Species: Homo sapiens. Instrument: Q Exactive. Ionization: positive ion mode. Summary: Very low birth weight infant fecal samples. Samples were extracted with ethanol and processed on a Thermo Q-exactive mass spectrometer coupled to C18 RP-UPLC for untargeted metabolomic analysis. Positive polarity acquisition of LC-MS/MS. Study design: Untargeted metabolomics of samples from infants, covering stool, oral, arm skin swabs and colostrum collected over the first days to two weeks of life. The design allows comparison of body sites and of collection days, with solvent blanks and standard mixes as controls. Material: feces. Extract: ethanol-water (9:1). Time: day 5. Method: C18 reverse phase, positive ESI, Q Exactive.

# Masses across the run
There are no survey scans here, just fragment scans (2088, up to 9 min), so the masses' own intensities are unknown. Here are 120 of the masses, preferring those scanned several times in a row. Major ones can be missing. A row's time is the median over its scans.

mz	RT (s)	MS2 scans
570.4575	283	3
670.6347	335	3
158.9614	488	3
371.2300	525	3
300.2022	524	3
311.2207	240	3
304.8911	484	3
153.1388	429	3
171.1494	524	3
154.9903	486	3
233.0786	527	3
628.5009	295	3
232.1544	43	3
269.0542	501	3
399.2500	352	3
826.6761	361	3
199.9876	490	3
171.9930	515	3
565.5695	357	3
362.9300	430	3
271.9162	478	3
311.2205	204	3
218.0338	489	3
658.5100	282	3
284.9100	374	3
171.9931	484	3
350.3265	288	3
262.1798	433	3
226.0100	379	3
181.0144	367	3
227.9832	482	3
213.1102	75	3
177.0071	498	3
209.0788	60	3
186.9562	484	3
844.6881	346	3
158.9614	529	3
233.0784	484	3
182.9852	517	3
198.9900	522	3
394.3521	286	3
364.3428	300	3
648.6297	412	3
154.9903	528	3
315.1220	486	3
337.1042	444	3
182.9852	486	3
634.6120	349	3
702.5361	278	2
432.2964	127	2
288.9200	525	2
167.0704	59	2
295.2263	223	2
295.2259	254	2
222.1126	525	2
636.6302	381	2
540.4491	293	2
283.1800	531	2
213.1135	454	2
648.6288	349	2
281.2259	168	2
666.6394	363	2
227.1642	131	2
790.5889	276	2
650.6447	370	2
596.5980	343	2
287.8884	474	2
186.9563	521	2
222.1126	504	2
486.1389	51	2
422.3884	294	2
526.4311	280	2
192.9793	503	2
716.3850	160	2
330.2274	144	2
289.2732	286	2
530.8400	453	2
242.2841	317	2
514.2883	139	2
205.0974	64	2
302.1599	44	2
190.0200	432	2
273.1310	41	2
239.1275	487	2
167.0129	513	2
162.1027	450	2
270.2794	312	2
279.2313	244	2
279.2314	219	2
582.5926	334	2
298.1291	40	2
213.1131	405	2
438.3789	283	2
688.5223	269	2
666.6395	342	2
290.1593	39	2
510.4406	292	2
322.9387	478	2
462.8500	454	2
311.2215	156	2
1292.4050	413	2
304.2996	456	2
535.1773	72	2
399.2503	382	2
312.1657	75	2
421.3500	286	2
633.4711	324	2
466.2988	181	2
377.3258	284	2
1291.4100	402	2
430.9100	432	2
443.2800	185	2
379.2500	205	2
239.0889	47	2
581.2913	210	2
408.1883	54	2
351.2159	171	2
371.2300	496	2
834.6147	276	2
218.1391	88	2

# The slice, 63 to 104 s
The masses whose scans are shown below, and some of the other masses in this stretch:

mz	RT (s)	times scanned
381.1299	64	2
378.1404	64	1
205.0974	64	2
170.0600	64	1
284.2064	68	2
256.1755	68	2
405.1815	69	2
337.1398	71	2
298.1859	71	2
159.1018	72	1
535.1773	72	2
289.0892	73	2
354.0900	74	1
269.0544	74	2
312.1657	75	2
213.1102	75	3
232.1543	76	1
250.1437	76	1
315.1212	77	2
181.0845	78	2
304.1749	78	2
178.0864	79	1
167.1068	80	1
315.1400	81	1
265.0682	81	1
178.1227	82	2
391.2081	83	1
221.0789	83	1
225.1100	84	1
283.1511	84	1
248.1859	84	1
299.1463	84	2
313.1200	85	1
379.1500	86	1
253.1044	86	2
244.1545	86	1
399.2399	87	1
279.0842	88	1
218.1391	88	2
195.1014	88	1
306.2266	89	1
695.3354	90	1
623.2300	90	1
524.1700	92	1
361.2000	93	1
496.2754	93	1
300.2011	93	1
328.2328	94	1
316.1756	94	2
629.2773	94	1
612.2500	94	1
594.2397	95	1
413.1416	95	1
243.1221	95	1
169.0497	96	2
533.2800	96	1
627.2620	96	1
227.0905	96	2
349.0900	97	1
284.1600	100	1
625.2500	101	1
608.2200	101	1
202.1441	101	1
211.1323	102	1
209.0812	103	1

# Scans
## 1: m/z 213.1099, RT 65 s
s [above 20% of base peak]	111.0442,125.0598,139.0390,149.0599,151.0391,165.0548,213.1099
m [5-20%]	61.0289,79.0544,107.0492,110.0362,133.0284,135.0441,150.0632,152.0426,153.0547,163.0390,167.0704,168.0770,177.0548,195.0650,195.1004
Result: Ion formula probably C9H18NaO4+. This spectrum alone may not be enough to confirm it. Some main peaks are unassigned, so the spectrum may be mixed.

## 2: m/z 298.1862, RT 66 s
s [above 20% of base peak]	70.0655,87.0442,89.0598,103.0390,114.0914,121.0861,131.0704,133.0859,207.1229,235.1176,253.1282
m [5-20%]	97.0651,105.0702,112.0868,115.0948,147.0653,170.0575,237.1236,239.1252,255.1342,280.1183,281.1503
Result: Losses from the precursor: C2H7N to 253.1282, C3H9NO2 to 207.1229. Ion formula C12H28NO7+; adduct and structure open. A better scan would help confirm this.

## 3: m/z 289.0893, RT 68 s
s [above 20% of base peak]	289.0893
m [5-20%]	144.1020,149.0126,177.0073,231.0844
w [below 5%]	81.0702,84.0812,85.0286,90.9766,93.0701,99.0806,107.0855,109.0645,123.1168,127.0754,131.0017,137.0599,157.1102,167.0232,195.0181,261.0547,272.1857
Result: Ion formula probably C12H17O8+. A better scan would help confirm this.

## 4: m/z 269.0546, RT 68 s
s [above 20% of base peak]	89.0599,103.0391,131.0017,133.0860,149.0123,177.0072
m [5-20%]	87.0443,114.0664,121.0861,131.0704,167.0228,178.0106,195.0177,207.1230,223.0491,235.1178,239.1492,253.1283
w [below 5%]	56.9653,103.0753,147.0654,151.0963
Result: Reads as metal adduct ion.

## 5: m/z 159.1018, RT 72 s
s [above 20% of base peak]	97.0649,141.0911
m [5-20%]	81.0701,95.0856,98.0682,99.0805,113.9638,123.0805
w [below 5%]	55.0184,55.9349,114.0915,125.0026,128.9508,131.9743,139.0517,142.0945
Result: Ion C8H15O3+, likely [M+H]+ of C8H14O3; structure open.

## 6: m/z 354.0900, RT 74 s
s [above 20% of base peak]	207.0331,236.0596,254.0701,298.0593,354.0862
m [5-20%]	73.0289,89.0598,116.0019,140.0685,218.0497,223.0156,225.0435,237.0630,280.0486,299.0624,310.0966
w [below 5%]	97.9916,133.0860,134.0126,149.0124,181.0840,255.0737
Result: Fragments with one fitting formula: 89.0598 C4H9O2+, 73.0289 C3H5O2+.

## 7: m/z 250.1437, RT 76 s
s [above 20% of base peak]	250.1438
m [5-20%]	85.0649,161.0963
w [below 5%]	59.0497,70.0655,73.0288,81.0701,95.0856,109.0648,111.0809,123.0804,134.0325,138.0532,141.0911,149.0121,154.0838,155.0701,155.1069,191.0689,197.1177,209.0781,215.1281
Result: Losses from the precursor: C3H9N to 191.0689. Ion formula probably C14H20NO3+.

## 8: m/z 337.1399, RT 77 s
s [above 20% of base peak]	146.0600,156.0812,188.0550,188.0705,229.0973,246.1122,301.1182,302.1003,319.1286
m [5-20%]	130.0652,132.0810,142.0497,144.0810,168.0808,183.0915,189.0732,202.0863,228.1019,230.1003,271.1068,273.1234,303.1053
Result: Ion C16H21N2O6+, likely [M+H]+ of C16H20N2O6; structure open.
Possible structures for C16H20N2O6 [M+H]+ (probability): NC(Cc1cn(C2OCC(O)C(O)C2O)c2ccccc12)C(=O)O 0.08; NC(Cc1c(C2OCC(O)C(O)C2O)[nH]c2ccccc12)C(=O)O 0.08; NC(Cc1cn(C2OC(CO)C(O)C2O)c2ccccc12)C(=O)O (in silico) 0.05; O=C(O)C1Cc2c([nH]c3ccccc23)C(C(O)C(O)C(O)CO)N1 0.05; none of these 0.74

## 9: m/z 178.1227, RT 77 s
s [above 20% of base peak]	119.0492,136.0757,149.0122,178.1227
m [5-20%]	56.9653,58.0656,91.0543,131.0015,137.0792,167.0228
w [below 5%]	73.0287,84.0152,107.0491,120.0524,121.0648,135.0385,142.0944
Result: Ion formula C11H16NO+; adduct and structure open.
Possible structures (probability): Deterenol, CC(C)NCC(O)c1ccc(O)cc1 as [M+H-H2O]+ 0.16; trimethyl(phenacyl)azanium, C[N+](C)(C)CC(=O)c1ccccc1 as [M]+ 0.09; none of these 0.75

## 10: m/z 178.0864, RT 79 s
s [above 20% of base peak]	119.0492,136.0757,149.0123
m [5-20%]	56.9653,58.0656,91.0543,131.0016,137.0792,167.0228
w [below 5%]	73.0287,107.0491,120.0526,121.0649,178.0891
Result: Losses from the precursor: C2H2O to 136.0757. Ion C10H12NO2+, likely [M+H]+ of C10H11NO2; structure open.

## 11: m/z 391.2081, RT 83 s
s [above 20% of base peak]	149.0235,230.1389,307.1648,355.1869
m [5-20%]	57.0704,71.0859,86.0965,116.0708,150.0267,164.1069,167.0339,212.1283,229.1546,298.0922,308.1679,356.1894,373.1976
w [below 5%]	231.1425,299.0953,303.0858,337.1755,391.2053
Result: Losses from the precursor: 2 H2O to 355.1869. Ion C17H31N2O8+, likely [M+H]+ of C17H30N2O8; structure open. Likely class: Carboxylic acids and derivatives. A better scan would help confirm this.
Possible structures for C17H30N2O8 [M+H]+ (probability): CC(C)CC(NCC(=O)C(O)C(O)C(O)CO)C(=O)N1CCCC1C(=O)O (in silico) 0.13; none of these 0.87

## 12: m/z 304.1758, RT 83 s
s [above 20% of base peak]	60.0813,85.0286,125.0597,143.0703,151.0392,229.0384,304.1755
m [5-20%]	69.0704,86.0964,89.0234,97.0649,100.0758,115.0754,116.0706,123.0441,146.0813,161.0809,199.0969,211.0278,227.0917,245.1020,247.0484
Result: Lipid: CAR 7:1;O2 (C14H25NO6, [M+H]+). The places of the oxygens and of any double bond are not determined.

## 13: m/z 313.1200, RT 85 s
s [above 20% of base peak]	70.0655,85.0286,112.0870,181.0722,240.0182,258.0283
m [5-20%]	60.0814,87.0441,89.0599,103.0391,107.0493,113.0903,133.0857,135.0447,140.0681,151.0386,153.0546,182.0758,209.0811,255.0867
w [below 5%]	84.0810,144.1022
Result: Fragments with one fitting formula: 89.0599 C4H9O2+, 87.0441 C4H7O2+, 85.0286 C4H5O2+, 70.0655 C4H8N+, 60.0814 C3H10N+. Often a marker: 89.0599 (polyethylene glycol unit), 85.0286 (the acylcarnitine marker), 70.0655 (proline immonium); isomers are possible. Candidate ion formulas, none certain: C17H17N2O4+, score 0.11.

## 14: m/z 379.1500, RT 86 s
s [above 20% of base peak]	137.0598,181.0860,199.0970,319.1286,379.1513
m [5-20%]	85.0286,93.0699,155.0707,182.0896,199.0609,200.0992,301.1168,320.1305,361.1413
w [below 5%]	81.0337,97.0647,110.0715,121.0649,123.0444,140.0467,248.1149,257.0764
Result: Losses from the precursor: H2O to 361.1413, C2H4O2 to 319.1286. Ion C18H23N2O7+, likely [M+H]+ of C18H22N2O7; structure open.

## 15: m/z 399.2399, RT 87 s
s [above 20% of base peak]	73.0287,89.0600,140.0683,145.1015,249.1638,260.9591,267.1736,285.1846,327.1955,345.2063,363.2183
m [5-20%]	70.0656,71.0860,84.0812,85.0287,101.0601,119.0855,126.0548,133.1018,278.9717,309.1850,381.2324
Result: Losses from the precursor: 2 H2O to 363.2183, 3 H2O to 345.2063. Fragments with one fitting formula: 145.1015 C11H13+, 119.0855 C9H11+, 89.0600 C4H9O2+, 73.0287 C3H5O2+, 70.0656 C4H8N+. Often a marker: 89.0600 (polyethylene glycol unit); isomers are possible. Candidate ion formulas, none certain: C22H31N4O3+, score 0.48.

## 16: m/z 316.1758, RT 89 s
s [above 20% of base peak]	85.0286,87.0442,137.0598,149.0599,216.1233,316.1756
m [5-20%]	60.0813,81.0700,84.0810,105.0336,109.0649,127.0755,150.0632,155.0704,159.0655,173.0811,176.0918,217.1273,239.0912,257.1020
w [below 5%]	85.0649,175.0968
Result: acylcarnitine; CAR 8:2;O2; C15H25NO6; [M+H]+. The places of the oxygens and of any double bond are not determined.

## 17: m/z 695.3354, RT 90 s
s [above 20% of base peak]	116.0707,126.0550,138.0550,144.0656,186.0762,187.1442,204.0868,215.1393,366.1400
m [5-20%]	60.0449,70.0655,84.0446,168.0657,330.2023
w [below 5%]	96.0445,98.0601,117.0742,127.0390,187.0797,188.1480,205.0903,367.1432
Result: Ion formula probably C29H51N4O15+.

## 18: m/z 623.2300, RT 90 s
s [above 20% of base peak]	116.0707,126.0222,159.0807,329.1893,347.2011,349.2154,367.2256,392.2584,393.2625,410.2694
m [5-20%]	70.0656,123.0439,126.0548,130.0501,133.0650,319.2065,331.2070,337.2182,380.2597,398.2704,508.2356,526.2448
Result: Fragments with one fitting formula: 130.0501 C5H8NO3+, 116.0707 C5H10NO2+, 70.0656 C4H8N+.

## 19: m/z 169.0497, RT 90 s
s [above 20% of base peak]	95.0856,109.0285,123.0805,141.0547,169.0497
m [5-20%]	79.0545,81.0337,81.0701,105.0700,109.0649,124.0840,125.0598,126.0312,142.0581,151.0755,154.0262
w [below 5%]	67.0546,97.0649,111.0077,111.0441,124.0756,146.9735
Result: Ion C8H9O4+, likely [M+H]+ of C8H8O4; structure open.
Possible structures for C8H8O4 [M+H]+ (probability): 2,6-Dimethoxyquinone, COC1=CC(=O)C=C(OC)C1=O 0.18; 2,5-Dimethoxy-1,4-benzoquinone, COC1=CC(=O)C(OC)=CC1=O 0.14; 4,5-dimethoxycyclohexa-3,5-diene-1,2-dione, COC1=CC(=O)C(=O)C=C1OC 0.05; 3,5-dimethoxycyclohexa-3,5-diene-1,2-dione, COC1=CC(=O)C(=O)C(OC)=C1 0.04; none of these 0.59

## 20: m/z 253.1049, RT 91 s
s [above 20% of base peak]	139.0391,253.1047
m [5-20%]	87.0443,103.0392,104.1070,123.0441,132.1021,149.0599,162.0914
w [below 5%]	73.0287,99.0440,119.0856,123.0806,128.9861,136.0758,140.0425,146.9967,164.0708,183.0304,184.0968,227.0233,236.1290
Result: Fragments with one fitting formula: 104.1070 C5H14NO+, 103.0392 C4H7O3+, 87.0443 C4H7O2+, 73.0287 C3H5O2+. Often a marker: 104.1070 (choline); isomers are possible. Candidate ion formulas, none certain: C7H18N4O4P+, score 0.27.

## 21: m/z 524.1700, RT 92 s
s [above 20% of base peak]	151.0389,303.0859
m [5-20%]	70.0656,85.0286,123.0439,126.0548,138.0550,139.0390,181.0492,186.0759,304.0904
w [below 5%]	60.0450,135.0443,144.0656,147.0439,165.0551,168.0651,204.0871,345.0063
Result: Fragments with one fitting formula: 85.0286 C4H5O2+, 70.0656 C4H8N+. Candidate ion formulas, none certain: C31H26NO7+, score 0.19; C19H30N3O14+, score 0.12.

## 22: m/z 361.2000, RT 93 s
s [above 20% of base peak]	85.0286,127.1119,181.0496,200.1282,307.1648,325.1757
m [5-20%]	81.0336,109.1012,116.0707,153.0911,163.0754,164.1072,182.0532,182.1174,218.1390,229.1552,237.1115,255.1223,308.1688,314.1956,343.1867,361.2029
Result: Fragments with one fitting formula: 116.0707 C5H10NO2+, 109.1012 C8H13+, 85.0286 C4H5O2+.

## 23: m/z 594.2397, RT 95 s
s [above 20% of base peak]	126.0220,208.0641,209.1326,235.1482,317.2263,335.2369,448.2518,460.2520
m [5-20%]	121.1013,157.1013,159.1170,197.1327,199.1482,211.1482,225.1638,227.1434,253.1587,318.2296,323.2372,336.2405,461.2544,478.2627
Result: Ion formula C26H44NO10S2+; adduct and structure open.
Possible structures (probability): CC(CCC(=O)NCCS(=O)(=O)O)C1CCC2C3C(O)C=C4CC(OS(=O)(=O)O)CCC4(C)C3CC(O)C12C as [M+H]+ 0.07; CC(CCC(=O)NCCS(=O)(=O)O)C1CCC2C3C(OS(=O)(=O)O)CC4CC(O)CCC4(CO)C3CC(O)C12C as [M+H-H2O]+ (in silico) 0.03; none of these 0.90

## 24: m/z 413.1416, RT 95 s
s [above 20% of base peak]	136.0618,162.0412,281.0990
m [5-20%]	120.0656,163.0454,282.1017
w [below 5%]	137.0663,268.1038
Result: N6-Threonylcarbamoyladenosine, C15H20N6O8, [M+H]+, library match (level 2). SMILES CC(O)C(NC(=O)Nc1ncnc2c1ncn2C1OC(CO)C(O)C1O)C(=O)O

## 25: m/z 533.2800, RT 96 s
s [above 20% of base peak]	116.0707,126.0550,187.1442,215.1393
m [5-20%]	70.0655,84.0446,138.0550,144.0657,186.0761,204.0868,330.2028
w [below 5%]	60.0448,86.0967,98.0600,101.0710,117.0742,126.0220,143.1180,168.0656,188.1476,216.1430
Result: Ion C23H41N4O10+, likely [M+H]+ of C23H40N4O10; structure open.

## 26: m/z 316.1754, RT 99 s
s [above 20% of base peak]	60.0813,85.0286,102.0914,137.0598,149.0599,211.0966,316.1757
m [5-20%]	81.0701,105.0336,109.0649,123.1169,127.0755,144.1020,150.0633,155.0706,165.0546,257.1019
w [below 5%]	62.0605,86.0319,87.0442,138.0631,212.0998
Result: Level 3: CAR 8:2;O2 | C15H25NO6 | [M+H]+.

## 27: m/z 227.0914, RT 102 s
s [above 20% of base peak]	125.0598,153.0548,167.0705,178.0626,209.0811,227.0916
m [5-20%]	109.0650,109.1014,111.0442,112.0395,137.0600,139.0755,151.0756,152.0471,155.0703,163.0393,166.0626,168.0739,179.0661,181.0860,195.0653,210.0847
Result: Ion formula C11H15O5+; adduct and structure open.

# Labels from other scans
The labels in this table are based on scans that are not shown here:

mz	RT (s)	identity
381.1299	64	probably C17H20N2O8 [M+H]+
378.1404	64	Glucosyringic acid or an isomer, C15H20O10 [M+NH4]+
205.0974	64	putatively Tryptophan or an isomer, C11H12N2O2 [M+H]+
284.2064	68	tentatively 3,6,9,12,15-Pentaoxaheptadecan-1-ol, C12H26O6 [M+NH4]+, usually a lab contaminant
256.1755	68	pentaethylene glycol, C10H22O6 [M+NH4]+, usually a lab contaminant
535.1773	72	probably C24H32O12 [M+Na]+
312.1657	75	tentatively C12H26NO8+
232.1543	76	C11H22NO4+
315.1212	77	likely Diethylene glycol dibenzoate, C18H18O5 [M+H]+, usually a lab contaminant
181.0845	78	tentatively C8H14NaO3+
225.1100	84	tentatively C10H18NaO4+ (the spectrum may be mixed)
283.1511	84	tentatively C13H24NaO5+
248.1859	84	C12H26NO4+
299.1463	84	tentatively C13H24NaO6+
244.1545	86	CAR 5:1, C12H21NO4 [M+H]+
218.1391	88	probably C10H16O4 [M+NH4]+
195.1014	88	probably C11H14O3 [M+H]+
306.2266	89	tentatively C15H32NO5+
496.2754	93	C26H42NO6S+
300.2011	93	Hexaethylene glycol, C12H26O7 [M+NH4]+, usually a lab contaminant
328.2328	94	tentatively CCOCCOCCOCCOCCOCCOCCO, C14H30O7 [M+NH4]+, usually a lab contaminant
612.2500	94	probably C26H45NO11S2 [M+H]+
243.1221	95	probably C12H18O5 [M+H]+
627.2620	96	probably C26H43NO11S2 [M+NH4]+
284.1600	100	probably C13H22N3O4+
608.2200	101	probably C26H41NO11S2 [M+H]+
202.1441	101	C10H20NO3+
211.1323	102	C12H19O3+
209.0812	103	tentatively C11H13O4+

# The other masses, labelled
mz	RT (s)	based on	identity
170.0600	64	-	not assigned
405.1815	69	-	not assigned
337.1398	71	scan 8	probably C16H20N2O6 [M+H]+
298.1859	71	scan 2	probably C12H28NO7+
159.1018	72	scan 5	probably C8H14O3 [M+H]+
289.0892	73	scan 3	tentatively C12H17O8+
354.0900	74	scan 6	not assigned
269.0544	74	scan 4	probably a metal adduct ion
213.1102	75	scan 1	tentatively C9H18NaO4+ (the spectrum may be mixed)
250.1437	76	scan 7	tentatively C14H20NO3+
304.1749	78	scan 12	CAR 7:1;O2, C14H25NO6 [M+H]+
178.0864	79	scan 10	probably C10H11NO2 [M+H]+
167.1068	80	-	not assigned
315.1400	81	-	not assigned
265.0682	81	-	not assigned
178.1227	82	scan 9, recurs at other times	C11H16NO+ (perhaps background, or a peak's tail)
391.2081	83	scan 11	probably C17H30N2O8 [M+H]+
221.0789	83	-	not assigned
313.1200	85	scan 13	not assigned
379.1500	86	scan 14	probably C18H22N2O7 [M+H]+
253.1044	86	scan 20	not assigned
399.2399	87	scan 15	not assigned
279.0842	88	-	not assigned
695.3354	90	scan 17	tentatively C29H51N4O15+
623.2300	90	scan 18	not assigned
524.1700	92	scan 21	not assigned
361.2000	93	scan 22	not assigned
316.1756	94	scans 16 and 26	CAR 8:2;O2, C15H25NO6 [M+H]+
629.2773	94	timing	probably [M+NH4]+ of the molecule that gives 612.2500 (C26H45NO11S2)
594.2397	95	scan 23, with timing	probably [M+H-H2O]+ of the molecule that gives 612.2500 (C26H45NO11S2)
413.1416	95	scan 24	putatively N6-Threonylcarbamoyladenosine, C15H20N6O8 [M+H]+
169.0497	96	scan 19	probably C8H8O4 [M+H]+
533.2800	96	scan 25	probably C23H40N4O10 [M+H]+
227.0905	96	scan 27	C11H15O5+
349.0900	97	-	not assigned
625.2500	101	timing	probably [M+NH4]+ of the molecule that gives 608.2200 (C26H41NO11S2)

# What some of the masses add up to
- At 94 s, 3 masses probably come from one molecule, C26H45NO11S2: 612.2500 [M+H]+, 629.2773 [M+NH4]+ and 594.2397 [M+H-H2O]+.
- At 101 s, 2 masses probably come from one molecule, C26H41NO11S2: 608.2200 [M+H]+ and 625.2500 [M+NH4]+.